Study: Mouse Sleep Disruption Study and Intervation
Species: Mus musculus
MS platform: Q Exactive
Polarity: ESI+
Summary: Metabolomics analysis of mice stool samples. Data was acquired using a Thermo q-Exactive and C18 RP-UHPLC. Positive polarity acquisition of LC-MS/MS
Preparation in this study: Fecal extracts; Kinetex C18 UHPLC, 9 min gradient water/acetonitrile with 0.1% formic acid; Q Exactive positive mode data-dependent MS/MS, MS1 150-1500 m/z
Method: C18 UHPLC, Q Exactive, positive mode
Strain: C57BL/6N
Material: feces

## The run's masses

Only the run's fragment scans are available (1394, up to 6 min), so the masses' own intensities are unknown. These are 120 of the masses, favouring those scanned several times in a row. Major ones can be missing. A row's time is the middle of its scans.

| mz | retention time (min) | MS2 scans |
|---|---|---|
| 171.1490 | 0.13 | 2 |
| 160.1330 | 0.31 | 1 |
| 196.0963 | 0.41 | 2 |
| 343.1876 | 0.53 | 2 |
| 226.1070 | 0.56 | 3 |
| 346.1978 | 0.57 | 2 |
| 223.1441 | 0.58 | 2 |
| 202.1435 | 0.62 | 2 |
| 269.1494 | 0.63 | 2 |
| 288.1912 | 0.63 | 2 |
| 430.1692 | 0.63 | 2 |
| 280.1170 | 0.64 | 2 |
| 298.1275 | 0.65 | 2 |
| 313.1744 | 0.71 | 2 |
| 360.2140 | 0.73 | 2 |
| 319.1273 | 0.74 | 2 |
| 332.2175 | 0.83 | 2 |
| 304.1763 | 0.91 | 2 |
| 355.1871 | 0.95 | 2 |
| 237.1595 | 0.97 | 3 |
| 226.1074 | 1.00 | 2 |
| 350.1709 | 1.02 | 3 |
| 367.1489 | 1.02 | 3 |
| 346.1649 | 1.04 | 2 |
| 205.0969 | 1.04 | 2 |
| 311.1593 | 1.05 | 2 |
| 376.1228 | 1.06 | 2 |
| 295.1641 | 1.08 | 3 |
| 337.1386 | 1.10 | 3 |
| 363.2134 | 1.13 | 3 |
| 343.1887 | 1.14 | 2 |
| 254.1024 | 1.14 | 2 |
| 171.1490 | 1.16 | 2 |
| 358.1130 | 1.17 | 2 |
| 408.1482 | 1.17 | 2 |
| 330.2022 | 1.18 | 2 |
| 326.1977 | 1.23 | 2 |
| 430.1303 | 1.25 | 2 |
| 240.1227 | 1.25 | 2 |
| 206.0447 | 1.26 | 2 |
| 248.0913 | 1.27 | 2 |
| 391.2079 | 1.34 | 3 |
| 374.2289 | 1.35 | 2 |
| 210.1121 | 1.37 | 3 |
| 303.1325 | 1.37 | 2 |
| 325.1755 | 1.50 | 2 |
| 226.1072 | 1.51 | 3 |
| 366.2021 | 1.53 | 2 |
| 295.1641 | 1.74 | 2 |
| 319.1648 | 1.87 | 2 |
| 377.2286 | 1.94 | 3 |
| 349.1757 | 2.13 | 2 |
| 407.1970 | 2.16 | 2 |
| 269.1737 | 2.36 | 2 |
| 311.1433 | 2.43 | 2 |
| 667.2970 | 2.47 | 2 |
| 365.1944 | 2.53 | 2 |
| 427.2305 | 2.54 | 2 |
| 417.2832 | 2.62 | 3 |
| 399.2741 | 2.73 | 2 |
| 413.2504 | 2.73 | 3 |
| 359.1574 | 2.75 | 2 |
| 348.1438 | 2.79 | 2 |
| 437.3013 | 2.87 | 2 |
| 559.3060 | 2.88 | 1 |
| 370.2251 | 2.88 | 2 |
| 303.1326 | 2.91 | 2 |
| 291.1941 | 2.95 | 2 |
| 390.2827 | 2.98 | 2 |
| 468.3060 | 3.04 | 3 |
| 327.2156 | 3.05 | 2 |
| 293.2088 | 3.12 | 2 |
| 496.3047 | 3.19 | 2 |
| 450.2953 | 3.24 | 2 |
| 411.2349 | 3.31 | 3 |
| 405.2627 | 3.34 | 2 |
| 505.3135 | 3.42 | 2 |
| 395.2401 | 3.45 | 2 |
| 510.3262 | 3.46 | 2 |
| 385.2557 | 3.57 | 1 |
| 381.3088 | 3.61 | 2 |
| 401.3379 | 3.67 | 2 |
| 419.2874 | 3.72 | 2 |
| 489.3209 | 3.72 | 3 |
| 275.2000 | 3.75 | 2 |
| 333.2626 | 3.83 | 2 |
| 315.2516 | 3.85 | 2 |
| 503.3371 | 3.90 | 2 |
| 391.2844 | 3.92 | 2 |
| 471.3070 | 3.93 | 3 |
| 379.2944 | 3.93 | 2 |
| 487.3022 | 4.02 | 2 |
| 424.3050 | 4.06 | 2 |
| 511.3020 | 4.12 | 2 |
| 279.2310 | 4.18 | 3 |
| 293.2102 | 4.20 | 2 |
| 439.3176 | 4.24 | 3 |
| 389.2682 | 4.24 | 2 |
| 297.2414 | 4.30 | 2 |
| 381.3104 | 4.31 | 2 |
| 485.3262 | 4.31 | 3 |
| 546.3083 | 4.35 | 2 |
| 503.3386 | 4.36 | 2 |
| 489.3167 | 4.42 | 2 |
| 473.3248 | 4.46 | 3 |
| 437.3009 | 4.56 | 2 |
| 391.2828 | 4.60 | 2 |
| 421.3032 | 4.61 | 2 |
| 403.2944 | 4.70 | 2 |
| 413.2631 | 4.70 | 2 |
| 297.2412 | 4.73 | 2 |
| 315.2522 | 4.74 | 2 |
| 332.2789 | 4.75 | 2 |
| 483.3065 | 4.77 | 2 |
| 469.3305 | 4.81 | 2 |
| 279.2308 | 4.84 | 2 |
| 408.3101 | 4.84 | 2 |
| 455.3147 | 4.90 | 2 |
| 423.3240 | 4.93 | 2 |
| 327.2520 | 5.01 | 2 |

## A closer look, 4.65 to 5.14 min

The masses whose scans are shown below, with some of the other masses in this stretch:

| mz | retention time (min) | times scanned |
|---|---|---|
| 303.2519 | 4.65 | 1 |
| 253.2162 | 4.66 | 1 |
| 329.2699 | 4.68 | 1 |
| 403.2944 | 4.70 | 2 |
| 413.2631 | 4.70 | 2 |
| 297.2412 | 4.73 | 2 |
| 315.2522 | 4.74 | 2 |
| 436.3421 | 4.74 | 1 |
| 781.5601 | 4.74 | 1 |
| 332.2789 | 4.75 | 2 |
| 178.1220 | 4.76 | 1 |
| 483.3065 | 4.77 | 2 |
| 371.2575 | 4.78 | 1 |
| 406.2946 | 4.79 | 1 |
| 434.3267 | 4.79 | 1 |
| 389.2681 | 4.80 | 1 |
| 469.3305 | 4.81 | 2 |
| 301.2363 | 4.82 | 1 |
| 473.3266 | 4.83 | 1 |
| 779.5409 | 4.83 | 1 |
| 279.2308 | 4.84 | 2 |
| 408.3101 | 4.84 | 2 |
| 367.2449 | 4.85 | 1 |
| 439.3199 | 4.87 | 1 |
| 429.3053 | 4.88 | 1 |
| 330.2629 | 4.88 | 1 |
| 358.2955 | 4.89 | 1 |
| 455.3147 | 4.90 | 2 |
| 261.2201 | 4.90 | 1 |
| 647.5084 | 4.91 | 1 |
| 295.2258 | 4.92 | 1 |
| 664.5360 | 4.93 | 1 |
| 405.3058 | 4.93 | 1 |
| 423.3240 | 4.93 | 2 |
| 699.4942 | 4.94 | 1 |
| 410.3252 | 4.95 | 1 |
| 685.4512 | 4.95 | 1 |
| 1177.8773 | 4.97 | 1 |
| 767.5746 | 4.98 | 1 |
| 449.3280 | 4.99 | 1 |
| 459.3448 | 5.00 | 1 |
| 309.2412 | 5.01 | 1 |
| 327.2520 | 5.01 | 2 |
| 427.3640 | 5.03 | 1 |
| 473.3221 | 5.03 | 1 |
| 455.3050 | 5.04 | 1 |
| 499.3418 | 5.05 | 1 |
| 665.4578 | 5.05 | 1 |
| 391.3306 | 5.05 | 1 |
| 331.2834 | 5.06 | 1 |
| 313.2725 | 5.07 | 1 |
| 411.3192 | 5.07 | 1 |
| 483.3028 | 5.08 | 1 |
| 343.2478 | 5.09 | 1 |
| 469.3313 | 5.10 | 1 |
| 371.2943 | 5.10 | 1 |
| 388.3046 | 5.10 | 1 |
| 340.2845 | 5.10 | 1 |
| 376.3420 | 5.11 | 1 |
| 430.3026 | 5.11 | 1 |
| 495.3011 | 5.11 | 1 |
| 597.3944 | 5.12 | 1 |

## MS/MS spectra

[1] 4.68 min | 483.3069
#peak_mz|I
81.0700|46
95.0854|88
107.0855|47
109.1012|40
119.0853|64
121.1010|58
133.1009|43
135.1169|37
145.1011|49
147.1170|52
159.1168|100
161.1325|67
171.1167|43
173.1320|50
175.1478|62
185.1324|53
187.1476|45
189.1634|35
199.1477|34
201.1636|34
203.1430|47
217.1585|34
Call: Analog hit: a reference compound | C#CCOC(=O)C1(C)CCC2(C)CCC3(C)C(=C2C1)CC(=O)C1C2(C)CCC(OC(C)=O)C(C)(C)C2CCC13C | [M+H]+ | delta -68.0626 | -C5H8. That gives C30H42O5 ([M+H]+). The link is tentative.
Fragment ions:
m/z 217.1585 C15H21O+
m/z 203.1430 C14H19O+
m/z 201.1636 C15H21+
m/z 199.1477 C15H19+
m/z 189.1634 C14H21+
m/z 187.1476 C14H19+
m/z 185.1324 C14H17+
m/z 175.1478 C13H19+
m/z 173.1320 C13H17+
m/z 171.1167 C13H15+
m/z 161.1325 C12H17+
m/z 159.1168 C12H15+
m/z 147.1170 C11H15+
m/z 145.1011 C11H13+
m/z 135.1169 C10H15+
m/z 133.1009 C10H13+
m/z 119.0853 C9H11+
m/z 109.1012 C8H13+
m/z 107.0855 C8H11+
m/z 95.0854 C7H11+
m/z 81.0700 C6H9+

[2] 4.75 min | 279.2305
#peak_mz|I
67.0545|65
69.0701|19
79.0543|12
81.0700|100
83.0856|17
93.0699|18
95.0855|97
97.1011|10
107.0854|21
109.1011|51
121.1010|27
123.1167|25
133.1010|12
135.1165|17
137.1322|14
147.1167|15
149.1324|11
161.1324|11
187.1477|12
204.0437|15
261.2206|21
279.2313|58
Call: Composition C18H31O2+; not identified further. Estimated probability 1.00.
Fragment ions:
m/z 279.2313 C18H31O2+ (precursor)
m/z 261.2206 C18H29O+ (loss of H2O)
m/z 161.1324 C12H17+
m/z 149.1324 C11H17+
m/z 147.1167 C11H15+
m/z 137.1322 C10H17+
m/z 135.1165 C10H15+
m/z 133.1010 C10H13+
m/z 123.1167 C9H15+
m/z 109.1011 C8H13+
m/z 107.0854 C8H11+
m/z 97.1011 C7H13+
m/z 95.0855 C7H11+
m/z 93.0699 C7H9+
m/z 83.0856 C6H11+
m/z 81.0700 C6H9+
m/z 79.0543 C6H7+
m/z 69.0701 C5H9+
m/z 67.0545 C5H7+

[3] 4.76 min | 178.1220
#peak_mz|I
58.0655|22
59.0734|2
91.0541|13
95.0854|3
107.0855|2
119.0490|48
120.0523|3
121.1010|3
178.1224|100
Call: Composition C11H16NO+; not identified further. Estimated probability 1.00.
Chance of each structure for C11H16NO [M]+:
(3-formylphenyl)methyl-trimethylazanium, C[N+](C)(C)Cc1cccc(C=O)c1, p=0.34
(2-formylphenyl)methyl-trimethylazanium, C[N+](C)(C)Cc1ccccc1C=O, p=0.27
trimethyl(phenacyl)azanium, C[N+](C)(C)CC(=O)c1ccccc1, p=0.16
(4-formylphenyl)methyl-trimethylazanium, C[N+](C)(C)Cc1ccc(C=O)cc1, p=0.04
other, p=0.19
Fragment ions:
m/z 178.1224 C11H16NO+ (precursor)
m/z 119.0490 C8H7O+ (loss of C3H9N)
m/z 95.0854 C7H11+ (loss of C4H5NO)
m/z 91.0541 C7H7+ (loss of C4H9NO)
m/z 58.0655 C3H8N+

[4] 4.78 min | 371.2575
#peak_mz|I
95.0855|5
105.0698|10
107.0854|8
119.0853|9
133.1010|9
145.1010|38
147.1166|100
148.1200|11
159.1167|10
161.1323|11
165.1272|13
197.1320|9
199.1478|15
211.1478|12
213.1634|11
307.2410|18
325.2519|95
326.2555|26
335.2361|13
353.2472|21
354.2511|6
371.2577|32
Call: Composition C24H35O3+; not identified further. Estimated probability 1.00. Likely class: Steroids and steroid derivatives.
Fragment ions:
m/z 371.2577 C24H35O3+ (precursor)
m/z 353.2472 C24H33O2+ (loss of H2O)
m/z 335.2361 C24H31O+ (loss of 2 H2O)
m/z 325.2519 C23H33O+ (loss of CH2O2)
m/z 307.2410 C23H31+ (loss of CH2O2 + H2O)
m/z 213.1634 C16H21+
m/z 211.1478 C16H19+
m/z 199.1478 C15H19+
m/z 197.1320 C15H17+
m/z 165.1272 C11H17O+
m/z 161.1323 C12H17+
m/z 159.1167 C12H15+
m/z 147.1166 C11H15+
m/z 145.1010 C11H13+
m/z 133.1010 C10H13+
m/z 119.0853 C9H11+
m/z 107.0854 C8H11+
m/z 105.0698 C8H9+
m/z 95.0855 C7H11+

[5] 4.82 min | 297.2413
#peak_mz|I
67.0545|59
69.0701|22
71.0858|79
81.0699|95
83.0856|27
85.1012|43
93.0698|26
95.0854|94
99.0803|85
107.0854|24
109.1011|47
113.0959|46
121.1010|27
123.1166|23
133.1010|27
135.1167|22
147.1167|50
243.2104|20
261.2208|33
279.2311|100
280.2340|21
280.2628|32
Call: Composition C18H33O3+; not identified further. Estimated probability 1.00.
Fragment ions:
m/z 279.2311 C18H31O2+ (loss of H2O)
m/z 261.2208 C18H29O+ (loss of 2 H2O)
m/z 243.2104 C18H27+ (loss of 3 H2O)
m/z 147.1167 C11H15+
m/z 135.1167 C10H15+
m/z 133.1010 C10H13+
m/z 123.1166 C9H15+
m/z 113.0959 C7H13O+
m/z 109.1011 C8H13+
m/z 107.0854 C8H11+
m/z 99.0803 C6H11O+
m/z 95.0854 C7H11+
m/z 93.0698 C7H9+
m/z 85.1012 C6H13+
m/z 83.0856 C6H11+
m/z 81.0699 C6H9+
m/z 71.0858 C5H11+
m/z 69.0701 C5H9+
m/z 67.0545 C5H7+

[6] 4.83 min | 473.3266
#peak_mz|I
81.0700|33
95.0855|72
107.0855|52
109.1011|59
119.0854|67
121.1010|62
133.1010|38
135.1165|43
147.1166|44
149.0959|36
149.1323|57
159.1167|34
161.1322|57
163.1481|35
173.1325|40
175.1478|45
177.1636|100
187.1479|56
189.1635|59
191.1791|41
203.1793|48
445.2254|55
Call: Likely formula C29H44O5 ([M+H]+, ion C29H45O5+). Estimated probability 0.91.
Fragment ions:
m/z 203.1793 C15H23+
m/z 191.1791 C14H23+
m/z 189.1635 C14H21+
m/z 187.1479 C14H19+
m/z 177.1636 C13H21+
m/z 175.1478 C13H19+
m/z 173.1325 C13H17+
m/z 163.1481 C12H19+
m/z 161.1322 C12H17+
m/z 159.1167 C12H15+
m/z 149.1323 C11H17+
m/z 149.0959 C10H13O+
m/z 147.1166 C11H15+
m/z 135.1165 C10H15+
m/z 133.1010 C10H13+
m/z 119.0854 C9H11+
m/z 109.1011 C8H13+
m/z 107.0855 C8H11+
m/z 95.0855 C7H11+
m/z 81.0700 C6H9+

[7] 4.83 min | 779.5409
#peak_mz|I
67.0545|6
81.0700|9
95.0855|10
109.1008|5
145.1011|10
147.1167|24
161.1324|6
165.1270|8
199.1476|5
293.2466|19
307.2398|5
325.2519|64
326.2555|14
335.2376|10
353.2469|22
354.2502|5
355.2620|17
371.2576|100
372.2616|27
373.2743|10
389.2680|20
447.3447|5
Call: By mass alone: 161.1324 C12H17+, 147.1167 C11H15+, 145.1011 C11H13+, 109.1008 C8H13+, 95.0855 C7H11+, 81.0700 C6H9+, 67.0545 C5H7+.

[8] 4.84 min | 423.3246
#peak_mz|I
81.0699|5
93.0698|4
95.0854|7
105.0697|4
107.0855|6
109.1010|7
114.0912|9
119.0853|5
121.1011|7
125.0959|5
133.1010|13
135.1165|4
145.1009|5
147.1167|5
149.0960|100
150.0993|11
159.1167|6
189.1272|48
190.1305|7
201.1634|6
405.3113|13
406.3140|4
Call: Composition C29H43O2+; not identified further. Estimated probability 0.99.
Fragment ions:
m/z 201.1634 C15H21+
m/z 189.1272 C13H17O+
m/z 159.1167 C12H15+
m/z 149.0960 C10H13O+
m/z 147.1167 C11H15+
m/z 145.1009 C11H13+
m/z 133.1010 C10H13+
m/z 125.0959 C8H13O+
m/z 119.0853 C9H11+
m/z 109.1010 C8H13+
m/z 107.0855 C8H11+
m/z 105.0697 C8H9+
m/z 95.0854 C7H11+
m/z 81.0699 C6H9+

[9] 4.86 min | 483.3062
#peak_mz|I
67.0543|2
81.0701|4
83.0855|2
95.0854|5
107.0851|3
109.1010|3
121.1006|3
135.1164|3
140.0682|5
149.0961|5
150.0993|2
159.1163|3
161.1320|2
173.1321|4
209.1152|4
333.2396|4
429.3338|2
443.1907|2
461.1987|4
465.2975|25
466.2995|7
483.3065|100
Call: Composition C28H44NaO5+; not identified further. Another ion of the same compound would help confirm this. Estimated probability 0.94.
Fragment ions:
m/z 483.3065 C28H44NaO5+ (precursor)
m/z 465.2975 C28H42NaO4+ (loss of H2O)
m/z 333.2396 C19H34NaO3+
m/z 209.1152 C10H18NaO3+
m/z 173.1321 C13H17+
m/z 161.1320 C12H17+
m/z 159.1163 C12H15+
m/z 149.0961 C10H13O+
m/z 135.1164 C10H15+
m/z 109.1010 C8H13+
m/z 107.0851 C8H11+
m/z 95.0854 C7H11+
m/z 83.0855 C6H11+
m/z 81.0701 C6H9+
m/z 67.0543 C5H7+

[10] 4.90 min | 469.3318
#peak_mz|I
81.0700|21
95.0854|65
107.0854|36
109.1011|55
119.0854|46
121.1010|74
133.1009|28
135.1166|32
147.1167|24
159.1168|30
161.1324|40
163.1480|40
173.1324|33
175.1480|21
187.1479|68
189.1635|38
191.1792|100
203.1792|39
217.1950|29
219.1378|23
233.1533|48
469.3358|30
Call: Composition C30H45O4+; not identified further. Estimated probability 1.00. Likely class: Prenol lipids.
Fragment ions:
m/z 469.3358 C30H45O4+ (precursor)
m/z 233.1533 C15H21O2+
m/z 219.1378 C14H19O2+
m/z 217.1950 C16H25+
m/z 203.1792 C15H23+
m/z 191.1792 C14H23+
m/z 189.1635 C14H21+
m/z 187.1479 C14H19+
m/z 175.1480 C13H19+
m/z 173.1324 C13H17+
m/z 163.1480 C12H19+
m/z 161.1324 C12H17+
m/z 159.1168 C12H15+
m/z 147.1167 C11H15+
m/z 135.1166 C10H15+
m/z 133.1009 C10H13+
m/z 119.0854 C9H11+
m/z 109.1011 C8H13+
m/z 107.0854 C8H11+
m/z 95.0854 C7H11+
m/z 81.0700 C6H9+

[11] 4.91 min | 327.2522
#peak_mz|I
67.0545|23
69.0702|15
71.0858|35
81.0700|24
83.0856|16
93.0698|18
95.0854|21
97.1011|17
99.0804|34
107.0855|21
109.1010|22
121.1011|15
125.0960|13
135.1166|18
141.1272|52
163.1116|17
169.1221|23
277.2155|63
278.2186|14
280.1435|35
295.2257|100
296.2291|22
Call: Likely formula C19H34O4 ([M+H]+, ion C19H35O4+). Estimated probability 0.97. Likely class: Fatty Acyls.
Chance of each structure for C19H34O4 [M+H]+:
CCCCCC(=O)CCCC(=O)CCCCCCCC(=O)OC (in silico), p=0.12
other, p=0.88
Fragment ions:
m/z 295.2257 C18H31O3+ (loss of CH4O)
m/z 277.2155 C18H29O2+
m/z 169.1221 C10H17O2+
m/z 163.1116 C11H15O+
m/z 141.1272 C9H17O+
m/z 135.1166 C10H15+
m/z 125.0960 C8H13O+
m/z 109.1010 C8H13+
m/z 107.0855 C8H11+
m/z 99.0804 C6H11O+
m/z 97.1011 C7H13+
m/z 95.0854 C7H11+
m/z 93.0698 C7H9+
m/z 83.0856 C6H11+
m/z 81.0700 C6H9+
m/z 71.0858 C5H11+
m/z 69.0702 C5H9+
m/z 67.0545 C5H7+

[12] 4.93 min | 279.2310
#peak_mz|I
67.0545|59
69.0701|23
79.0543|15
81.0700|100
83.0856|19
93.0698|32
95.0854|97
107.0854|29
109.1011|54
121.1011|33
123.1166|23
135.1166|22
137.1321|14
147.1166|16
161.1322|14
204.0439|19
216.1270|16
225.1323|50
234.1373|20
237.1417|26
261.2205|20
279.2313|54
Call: Composition C18H31O2+; not identified further. Estimated probability 1.00. Likely class: Fatty Acyls.
Fragment ions:
m/z 279.2313 C18H31O2+ (precursor)
m/z 261.2205 C18H29O+ (loss of H2O)
m/z 161.1322 C12H17+
m/z 147.1166 C11H15+
m/z 137.1321 C10H17+
m/z 135.1166 C10H15+
m/z 123.1166 C9H15+
m/z 109.1011 C8H13+
m/z 107.0854 C8H11+
m/z 95.0854 C7H11+
m/z 93.0698 C7H9+
m/z 83.0856 C6H11+
m/z 81.0700 C6H9+
m/z 79.0543 C6H7+
m/z 69.0701 C5H9+
m/z 67.0545 C5H7+

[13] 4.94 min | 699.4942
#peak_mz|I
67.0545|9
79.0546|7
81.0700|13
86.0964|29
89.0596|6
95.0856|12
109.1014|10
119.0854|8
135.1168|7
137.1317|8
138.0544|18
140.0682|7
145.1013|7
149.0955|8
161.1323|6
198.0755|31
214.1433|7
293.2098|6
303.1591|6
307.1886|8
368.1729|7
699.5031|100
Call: By mass alone: 161.1323 C12H17+, 145.1013 C11H13+, 137.1317 C10H17+, 135.1168 C10H15+, 119.0854 C9H11+, 109.1014 C8H13+, 95.0856 C7H11+, 89.0596 C4H9O2+, 86.0964 C5H12N+, 81.0700 C6H9+, 79.0546 C6H7+, 67.0545 C5H7+. Commonly read as 89.0596 (polyethylene glycol unit), 86.0964 (leucine or isoleucine immonium), though other structures fit.

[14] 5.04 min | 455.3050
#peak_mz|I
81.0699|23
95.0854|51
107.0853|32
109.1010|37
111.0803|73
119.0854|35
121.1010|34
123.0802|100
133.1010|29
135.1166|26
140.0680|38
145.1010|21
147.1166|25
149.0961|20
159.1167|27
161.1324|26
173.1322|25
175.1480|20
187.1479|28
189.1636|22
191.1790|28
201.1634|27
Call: Candidate ion formulas, none certain: C31H39N2O+, score 0.44. By mass alone: 173.1322 C13H17+, 161.1324 C12H17+, 159.1167 C12H15+, 147.1166 C11H15+, 145.1010 C11H13+, 135.1166 C10H15+, 133.1010 C10H13+, 119.0854 C9H11+, 109.1010 C8H13+, 107.0853 C8H11+, 95.0854 C7H11+, 81.0699 C6H9+.

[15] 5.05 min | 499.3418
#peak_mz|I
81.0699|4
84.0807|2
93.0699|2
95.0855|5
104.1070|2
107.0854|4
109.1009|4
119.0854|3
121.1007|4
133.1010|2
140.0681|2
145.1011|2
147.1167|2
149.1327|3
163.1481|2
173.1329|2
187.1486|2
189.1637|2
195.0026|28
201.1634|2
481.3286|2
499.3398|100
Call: Tentative composition C31H47O5+. A better scan would help confirm this.

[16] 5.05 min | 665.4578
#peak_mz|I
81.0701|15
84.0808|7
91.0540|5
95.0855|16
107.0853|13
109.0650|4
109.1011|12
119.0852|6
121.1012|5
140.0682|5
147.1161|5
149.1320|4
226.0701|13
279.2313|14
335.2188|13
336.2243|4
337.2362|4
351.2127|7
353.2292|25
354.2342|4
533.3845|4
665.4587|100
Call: By mass alone: 149.1320 C11H17+, 147.1161 C11H15+, 119.0852 C9H11+, 109.1011 C8H13+, 109.0650 C7H9O+, 107.0853 C8H11+, 95.0855 C7H11+, 91.0540 C7H7+, 84.0808 C5H10N+, 81.0701 C6H9+. Commonly read as 91.0540 (benzyl or tropylium), 84.0808 (lysine or pipecolate immonium), though other structures fit.

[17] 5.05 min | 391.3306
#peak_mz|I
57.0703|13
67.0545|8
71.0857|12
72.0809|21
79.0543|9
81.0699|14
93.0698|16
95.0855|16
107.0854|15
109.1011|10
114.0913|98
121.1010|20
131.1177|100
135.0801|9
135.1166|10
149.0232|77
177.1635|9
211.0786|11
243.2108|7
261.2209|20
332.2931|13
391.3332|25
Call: Likely formula C24H42N2O2 ([M+H]+, ion C24H43N2O2+). Estimated probability 0.90.
Fragment ions:
m/z 391.3332 C24H43N2O2+ (precursor)
m/z 332.2931 C22H38NO+ (loss of C2H5NO)
m/z 261.2209 C18H29O+
m/z 243.2108 C18H27+
m/z 177.1635 C13H21+
m/z 135.1166 C10H15+
m/z 135.0801 C9H11O+
m/z 131.1177 C6H15N2O+
m/z 114.0913 C6H12NO+
m/z 109.1011 C8H13+
m/z 107.0854 C8H11+
m/z 95.0855 C7H11+
m/z 93.0698 C7H9+
m/z 81.0699 C6H9+
m/z 79.0543 C6H7+
m/z 72.0809 C4H10N+
m/z 71.0857 C5H11+
m/z 67.0545 C5H7+
m/z 57.0703 C4H9+

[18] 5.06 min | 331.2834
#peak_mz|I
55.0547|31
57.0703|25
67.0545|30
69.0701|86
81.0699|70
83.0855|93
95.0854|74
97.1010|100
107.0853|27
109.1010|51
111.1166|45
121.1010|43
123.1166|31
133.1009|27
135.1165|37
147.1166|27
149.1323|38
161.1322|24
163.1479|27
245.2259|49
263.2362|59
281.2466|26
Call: Likely formula C19H38O4 ([M+H]+, ion C19H39O4+). Estimated probability 1.00.
Chance of each structure for C19H38O4 [M+H]+:
methyl 9,18-dihydroxyoctadecanoate, COC(=O)CCCCCCCC(O)CCCCCCCCCO, p=0.18
methyl 10,18-dihydroxyoctadecanoate, COC(=O)CCCCCCCCC(O)CCCCCCCCO, p=0.16
methyl 9,10-dihydroxyoctadecanoate, CCCCCCCCC(O)C(O)CCCCCCCC(=O)OC, p=0.04
other, p=0.62
Fragment ions:
m/z 281.2466 C18H33O2+
m/z 263.2362 C18H31O+
m/z 245.2259 C18H29+
m/z 163.1479 C12H19+
m/z 161.1322 C12H17+
m/z 149.1323 C11H17+
m/z 147.1166 C11H15+
m/z 135.1165 C10H15+
m/z 133.1009 C10H13+
m/z 123.1166 C9H15+
m/z 111.1166 C8H15+
m/z 109.1010 C8H13+
m/z 107.0853 C8H11+
m/z 97.1010 C7H13+
m/z 95.0854 C7H11+
m/z 83.0855 C6H11+
m/z 81.0699 C6H9+
m/z 69.0701 C5H9+
m/z 67.0545 C5H7+
m/z 57.0703 C4H9+
m/z 55.0547 C4H7+

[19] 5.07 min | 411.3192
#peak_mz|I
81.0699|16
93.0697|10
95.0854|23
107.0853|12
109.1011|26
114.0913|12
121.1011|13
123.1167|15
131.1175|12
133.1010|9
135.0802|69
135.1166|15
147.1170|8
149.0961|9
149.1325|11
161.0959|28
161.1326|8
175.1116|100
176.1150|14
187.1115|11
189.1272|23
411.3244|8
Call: Candidate ion formulas, none certain: C23H43N2O4+, score 0.28. By mass alone: 161.1326 C12H17+, 149.1325 C11H17+, 147.1170 C11H15+, 135.1166 C10H15+, 133.1010 C10H13+, 123.1167 C9H15+, 109.1011 C8H13+, 107.0853 C8H11+, 95.0854 C7H11+, 93.0697 C7H9+, 81.0699 C6H9+.

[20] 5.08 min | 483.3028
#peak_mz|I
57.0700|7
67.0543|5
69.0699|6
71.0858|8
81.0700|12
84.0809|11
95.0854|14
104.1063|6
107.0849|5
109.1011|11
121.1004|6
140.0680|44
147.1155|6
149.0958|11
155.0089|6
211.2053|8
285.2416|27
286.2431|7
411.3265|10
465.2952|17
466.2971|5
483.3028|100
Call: Candidate ion formulas, none certain: C23H44N2NaO7+, score 0.11. By mass alone: 109.1011 C8H13+, 107.0849 C8H11+, 104.1063 C5H14NO+, 95.0854 C7H11+, 84.0809 C5H10N+, 81.0700 C6H9+, 71.0858 C5H11+, 69.0699 C5H9+, 67.0543 C5H7+, 57.0700 C4H9+. Commonly read as 84.0809 (lysine or pipecolate immonium), though other structures fit.

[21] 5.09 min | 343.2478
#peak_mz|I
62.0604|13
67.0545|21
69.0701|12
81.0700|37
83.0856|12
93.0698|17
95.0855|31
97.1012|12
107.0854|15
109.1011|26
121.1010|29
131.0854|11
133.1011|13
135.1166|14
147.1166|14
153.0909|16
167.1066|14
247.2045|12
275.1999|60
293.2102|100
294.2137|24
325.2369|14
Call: Likely formula C19H34O5 ([M+H]+, ion C19H35O5+). Estimated probability 0.90.
Chance of each structure for C19H34O5 [M+H]+:
13-Hydroxy-9-methoxy-10-oxo-11-octadecenoic acid, CCCCCC(O)C=CC(=O)C(CCCCCCCC(=O)O)OC, p=0.09
other, p=0.91
Fragment ions:
m/z 325.2369 C19H33O4+ (loss of H2O)
m/z 293.2102 C18H29O3+
m/z 275.1999 C18H27O2+
m/z 247.2045 C17H27O+
m/z 167.1066 C10H15O2+
m/z 153.0909 C9H13O2+
m/z 147.1166 C11H15+
m/z 135.1166 C10H15+
m/z 133.1011 C10H13+
m/z 131.0854 C10H11+
m/z 109.1011 C8H13+
m/z 107.0854 C8H11+
m/z 97.1012 C7H13+
m/z 95.0855 C7H11+
m/z 93.0698 C7H9+
m/z 83.0856 C6H11+
m/z 81.0700 C6H9+
m/z 69.0701 C5H9+
m/z 67.0545 C5H7+

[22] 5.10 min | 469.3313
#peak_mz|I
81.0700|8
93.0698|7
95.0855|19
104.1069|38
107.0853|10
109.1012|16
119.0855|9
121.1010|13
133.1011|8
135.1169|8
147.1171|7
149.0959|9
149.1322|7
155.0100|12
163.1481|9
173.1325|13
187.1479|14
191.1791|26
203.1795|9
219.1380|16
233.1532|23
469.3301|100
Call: By mass alone: 173.1325 C13H17+, 163.1481 C12H19+, 149.1322 C11H17+, 147.1171 C11H15+, 135.1169 C10H15+, 133.1011 C10H13+, 119.0855 C9H11+, 109.1012 C8H13+, 107.0853 C8H11+, 104.1069 C5H14NO+, 95.0855 C7H11+, 93.0698 C7H9+, 81.0700 C6H9+. Commonly read as 104.1069 (choline), though other structures fit.

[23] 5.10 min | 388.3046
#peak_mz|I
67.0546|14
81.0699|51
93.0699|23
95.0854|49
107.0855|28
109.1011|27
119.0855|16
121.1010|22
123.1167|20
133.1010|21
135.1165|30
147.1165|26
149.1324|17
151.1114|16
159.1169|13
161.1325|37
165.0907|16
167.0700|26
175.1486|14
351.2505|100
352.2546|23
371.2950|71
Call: Tentative composition C21H42NO5+. Another ion of the same compound would help confirm this. Estimated probability 0.79.
Fragment ions:
m/z 175.1486 C13H19+
m/z 167.0700 C9H11O3+
m/z 165.0907 C10H13O2+
m/z 161.1325 C12H17+
m/z 159.1169 C12H15+
m/z 151.1114 C10H15O+
m/z 149.1324 C11H17+
m/z 147.1165 C11H15+
m/z 135.1165 C10H15+
m/z 133.1010 C10H13+
m/z 123.1167 C9H15+
m/z 119.0855 C9H11+
m/z 109.1011 C8H13+
m/z 107.0855 C8H11+
m/z 95.0854 C7H11+
m/z 93.0699 C7H9+
m/z 81.0699 C6H9+
m/z 67.0546 C5H7+

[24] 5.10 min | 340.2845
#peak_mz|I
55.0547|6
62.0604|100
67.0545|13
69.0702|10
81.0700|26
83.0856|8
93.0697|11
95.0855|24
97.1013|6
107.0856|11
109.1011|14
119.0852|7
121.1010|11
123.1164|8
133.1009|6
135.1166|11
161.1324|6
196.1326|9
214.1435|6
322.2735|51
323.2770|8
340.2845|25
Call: Likely formula C20H37NO3 ([M+H]+, ion C20H38NO3+). Estimated probability 0.90.
Fragment ions:
m/z 340.2845 C20H38NO3+ (precursor)
m/z 322.2735 C20H36NO2+ (loss of H2O)
m/z 214.1435 C11H20NO3+
m/z 196.1326 C11H18NO2+
m/z 161.1324 C12H17+
m/z 135.1166 C10H15+
m/z 133.1009 C10H13+
m/z 123.1164 C9H15+
m/z 119.0852 C9H11+
m/z 109.1011 C8H13+
m/z 107.0856 C8H11+
m/z 97.1013 C7H13+
m/z 95.0855 C7H11+
m/z 93.0697 C7H9+
m/z 83.0856 C6H11+
m/z 81.0700 C6H9+
m/z 69.0702 C5H9+
m/z 67.0545 C5H7+
m/z 62.0604 C2H8NO+
m/z 55.0547 C4H7+

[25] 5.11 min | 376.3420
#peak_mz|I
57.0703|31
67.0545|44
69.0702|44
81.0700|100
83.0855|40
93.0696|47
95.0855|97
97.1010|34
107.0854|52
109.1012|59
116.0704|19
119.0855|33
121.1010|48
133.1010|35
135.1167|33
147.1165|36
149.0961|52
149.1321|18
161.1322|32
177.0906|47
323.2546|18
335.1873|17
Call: Likely formula C21H42O4 ([M+NH4]+, ion C21H46NO4+). A better scan would help confirm this. Estimated probability 0.85.
Fragment ions:
m/z 161.1322 C12H17+
m/z 149.1321 C11H17+
m/z 149.0961 C10H13O+
m/z 147.1165 C11H15+
m/z 135.1167 C10H15+
m/z 133.1010 C10H13+
m/z 119.0855 C9H11+
m/z 109.1012 C8H13+
m/z 107.0854 C8H11+
m/z 97.1010 C7H13+
m/z 95.0855 C7H11+
m/z 93.0696 C7H9+
m/z 83.0855 C6H11+
m/z 81.0700 C6H9+
m/z 69.0702 C5H9+
m/z 67.0545 C5H7+
m/z 57.0703 C4H9+

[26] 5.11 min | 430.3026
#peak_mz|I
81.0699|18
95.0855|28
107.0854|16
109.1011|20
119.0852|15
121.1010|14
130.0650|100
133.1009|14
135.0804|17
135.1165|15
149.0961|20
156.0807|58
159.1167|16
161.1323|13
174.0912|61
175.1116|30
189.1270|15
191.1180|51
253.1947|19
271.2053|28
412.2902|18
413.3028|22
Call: Tentative composition C20H40N5O5+. This spectrum alone may not be enough to confirm it. Estimated probability 0.72.
Fragment ions:
m/z 412.2902 C20H38N5O4+ (loss of H2O)
m/z 191.1180 C11H15N2O+
m/z 189.1270 C13H17O+
m/z 175.1116 C12H15O+
m/z 174.0912 C11H12NO+
m/z 161.1323 C12H17+
m/z 159.1167 C12H15+
m/z 156.0807 C11H10N+
m/z 149.0961 C10H13O+
m/z 135.1165 C10H15+
m/z 135.0804 C9H11O+
m/z 133.1009 C10H13+
m/z 130.0650 C9H8N+
m/z 119.0852 C9H11+
m/z 109.1011 C8H13+
m/z 107.0854 C8H11+
m/z 95.0855 C7H11+
m/z 81.0699 C6H9+

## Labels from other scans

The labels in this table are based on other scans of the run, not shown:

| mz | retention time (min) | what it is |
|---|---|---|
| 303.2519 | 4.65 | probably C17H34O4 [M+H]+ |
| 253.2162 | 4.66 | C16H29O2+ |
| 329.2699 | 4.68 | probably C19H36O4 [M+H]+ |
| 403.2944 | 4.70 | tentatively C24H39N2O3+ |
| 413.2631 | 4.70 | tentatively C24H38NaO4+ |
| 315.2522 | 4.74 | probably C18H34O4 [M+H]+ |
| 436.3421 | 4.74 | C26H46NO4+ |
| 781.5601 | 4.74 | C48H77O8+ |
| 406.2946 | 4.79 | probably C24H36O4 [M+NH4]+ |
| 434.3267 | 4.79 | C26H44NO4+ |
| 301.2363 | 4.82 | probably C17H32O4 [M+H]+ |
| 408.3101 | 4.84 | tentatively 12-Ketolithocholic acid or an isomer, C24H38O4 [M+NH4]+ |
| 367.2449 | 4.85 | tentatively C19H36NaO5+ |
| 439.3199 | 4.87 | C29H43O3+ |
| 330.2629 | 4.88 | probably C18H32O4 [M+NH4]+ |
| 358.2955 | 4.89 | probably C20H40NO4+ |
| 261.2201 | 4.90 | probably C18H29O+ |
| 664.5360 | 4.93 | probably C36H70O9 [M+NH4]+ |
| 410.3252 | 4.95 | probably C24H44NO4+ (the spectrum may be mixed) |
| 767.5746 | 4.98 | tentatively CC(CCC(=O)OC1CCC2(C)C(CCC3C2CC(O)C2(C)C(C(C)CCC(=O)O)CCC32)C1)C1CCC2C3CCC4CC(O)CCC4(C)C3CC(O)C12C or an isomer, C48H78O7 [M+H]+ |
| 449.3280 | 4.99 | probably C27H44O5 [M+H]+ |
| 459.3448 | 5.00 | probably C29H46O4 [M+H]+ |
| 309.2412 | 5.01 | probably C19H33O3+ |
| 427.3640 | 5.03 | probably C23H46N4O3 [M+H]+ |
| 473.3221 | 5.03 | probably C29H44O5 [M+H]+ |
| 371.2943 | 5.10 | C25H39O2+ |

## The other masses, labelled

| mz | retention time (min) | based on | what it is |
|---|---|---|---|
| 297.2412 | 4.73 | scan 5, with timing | probably [M+H-H2O]+ of the molecule that gives 315.2522 (C18H34O4) |
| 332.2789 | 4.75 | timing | probably [M+NH4]+ of the molecule that gives 315.2522 (C18H34O4) |
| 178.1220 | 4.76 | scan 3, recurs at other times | C11H16NO+ (perhaps background, or a peak's tail) |
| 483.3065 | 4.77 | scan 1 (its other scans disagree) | probably C30H42O5 [M+H]+ |
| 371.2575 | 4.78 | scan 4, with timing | probably [M+H-H2O]+ of the molecule that gives 406.2946 (C24H36O4) |
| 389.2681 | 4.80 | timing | probably [M+H]+ of the molecule that gives 406.2946 (C24H36O4) |
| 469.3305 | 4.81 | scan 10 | C30H45O4+ |
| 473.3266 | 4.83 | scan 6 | probably C29H44O5 [M+H]+ |
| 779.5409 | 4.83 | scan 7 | unlabelled |
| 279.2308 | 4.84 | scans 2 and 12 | C18H31O2+ |
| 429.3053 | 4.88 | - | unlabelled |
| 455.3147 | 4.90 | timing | probably [M+H-H2O]+ of the molecule that gives 473.3266 (C29H44O5) |
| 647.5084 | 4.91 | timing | probably [M+H]+ of the molecule that gives 664.5360 (C36H70O9) |
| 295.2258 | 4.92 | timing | probably [M+H-H2O]+ of the molecule that gives 330.2629 (C18H32O4) |
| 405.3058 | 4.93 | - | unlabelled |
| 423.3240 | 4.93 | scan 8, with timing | probably [M+H-2H2O]+ of the molecule that gives 459.3448 (C29H46O4) |
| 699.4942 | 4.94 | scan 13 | unlabelled |
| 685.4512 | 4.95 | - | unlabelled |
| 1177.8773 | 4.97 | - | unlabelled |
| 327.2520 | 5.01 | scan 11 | probably C19H34O4 [M+H]+ |
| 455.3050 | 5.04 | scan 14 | unlabelled |
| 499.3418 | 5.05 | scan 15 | tentatively C31H47O5+ |
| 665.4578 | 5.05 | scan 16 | unlabelled |
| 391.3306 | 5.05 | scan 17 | probably C24H42N2O2 [M+H]+ |
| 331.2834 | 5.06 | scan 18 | probably C19H38O4 [M+H]+ |
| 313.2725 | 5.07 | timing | probably [M+H-H2O]+ of the molecule that gives 331.2834 (C19H38O4) |
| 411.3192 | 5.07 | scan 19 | unlabelled |
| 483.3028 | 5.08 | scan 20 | unlabelled |
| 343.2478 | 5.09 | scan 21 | probably C19H34O5 [M+H]+ |
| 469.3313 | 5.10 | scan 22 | unlabelled |
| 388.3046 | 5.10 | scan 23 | tentatively C21H42NO5+ |
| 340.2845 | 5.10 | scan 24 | probably C20H37NO3 [M+H]+ |
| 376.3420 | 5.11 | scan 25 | probably C21H42O4 [M+NH4]+ |
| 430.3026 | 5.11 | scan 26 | tentatively C20H40N5O5+ |
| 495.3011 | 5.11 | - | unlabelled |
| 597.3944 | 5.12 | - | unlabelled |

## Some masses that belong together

- At 4.74 min, 3 masses probably come from one molecule, C18H34O4: 315.2522 [M+H]+, 332.2789 [M+NH4]+ and 297.2412 [M+H-H2O]+.
- At 4.79 min, 3 masses probably come from one molecule, C24H36O4: 406.2946 [M+NH4]+, 389.2681 [M+H]+ and 371.2575 [M+H-H2O]+.
- At 4.83 min, 2 masses probably come from one molecule, C29H44O5: 473.3266 [M+H]+ and 455.3147 [M+H-H2O]+.
- At 4.88 min, 2 masses probably come from one molecule, C18H32O4: 330.2629 [M+NH4]+ and 295.2258 [M+H-H2O]+.
- At 4.93 min, 2 masses probably come from one molecule, C36H70O9: 664.5360 [M+NH4]+ and 647.5084 [M+H]+.
- At 5.00 min, 2 masses probably come from one molecule, C29H46O4: 459.3448 [M+H]+ and 423.3240 [M+H-2H2O]+.
- At 5.06 min, 2 masses probably come from one molecule, C19H38O4: 331.2834 [M+H]+ and 313.2725 [M+H-H2O]+.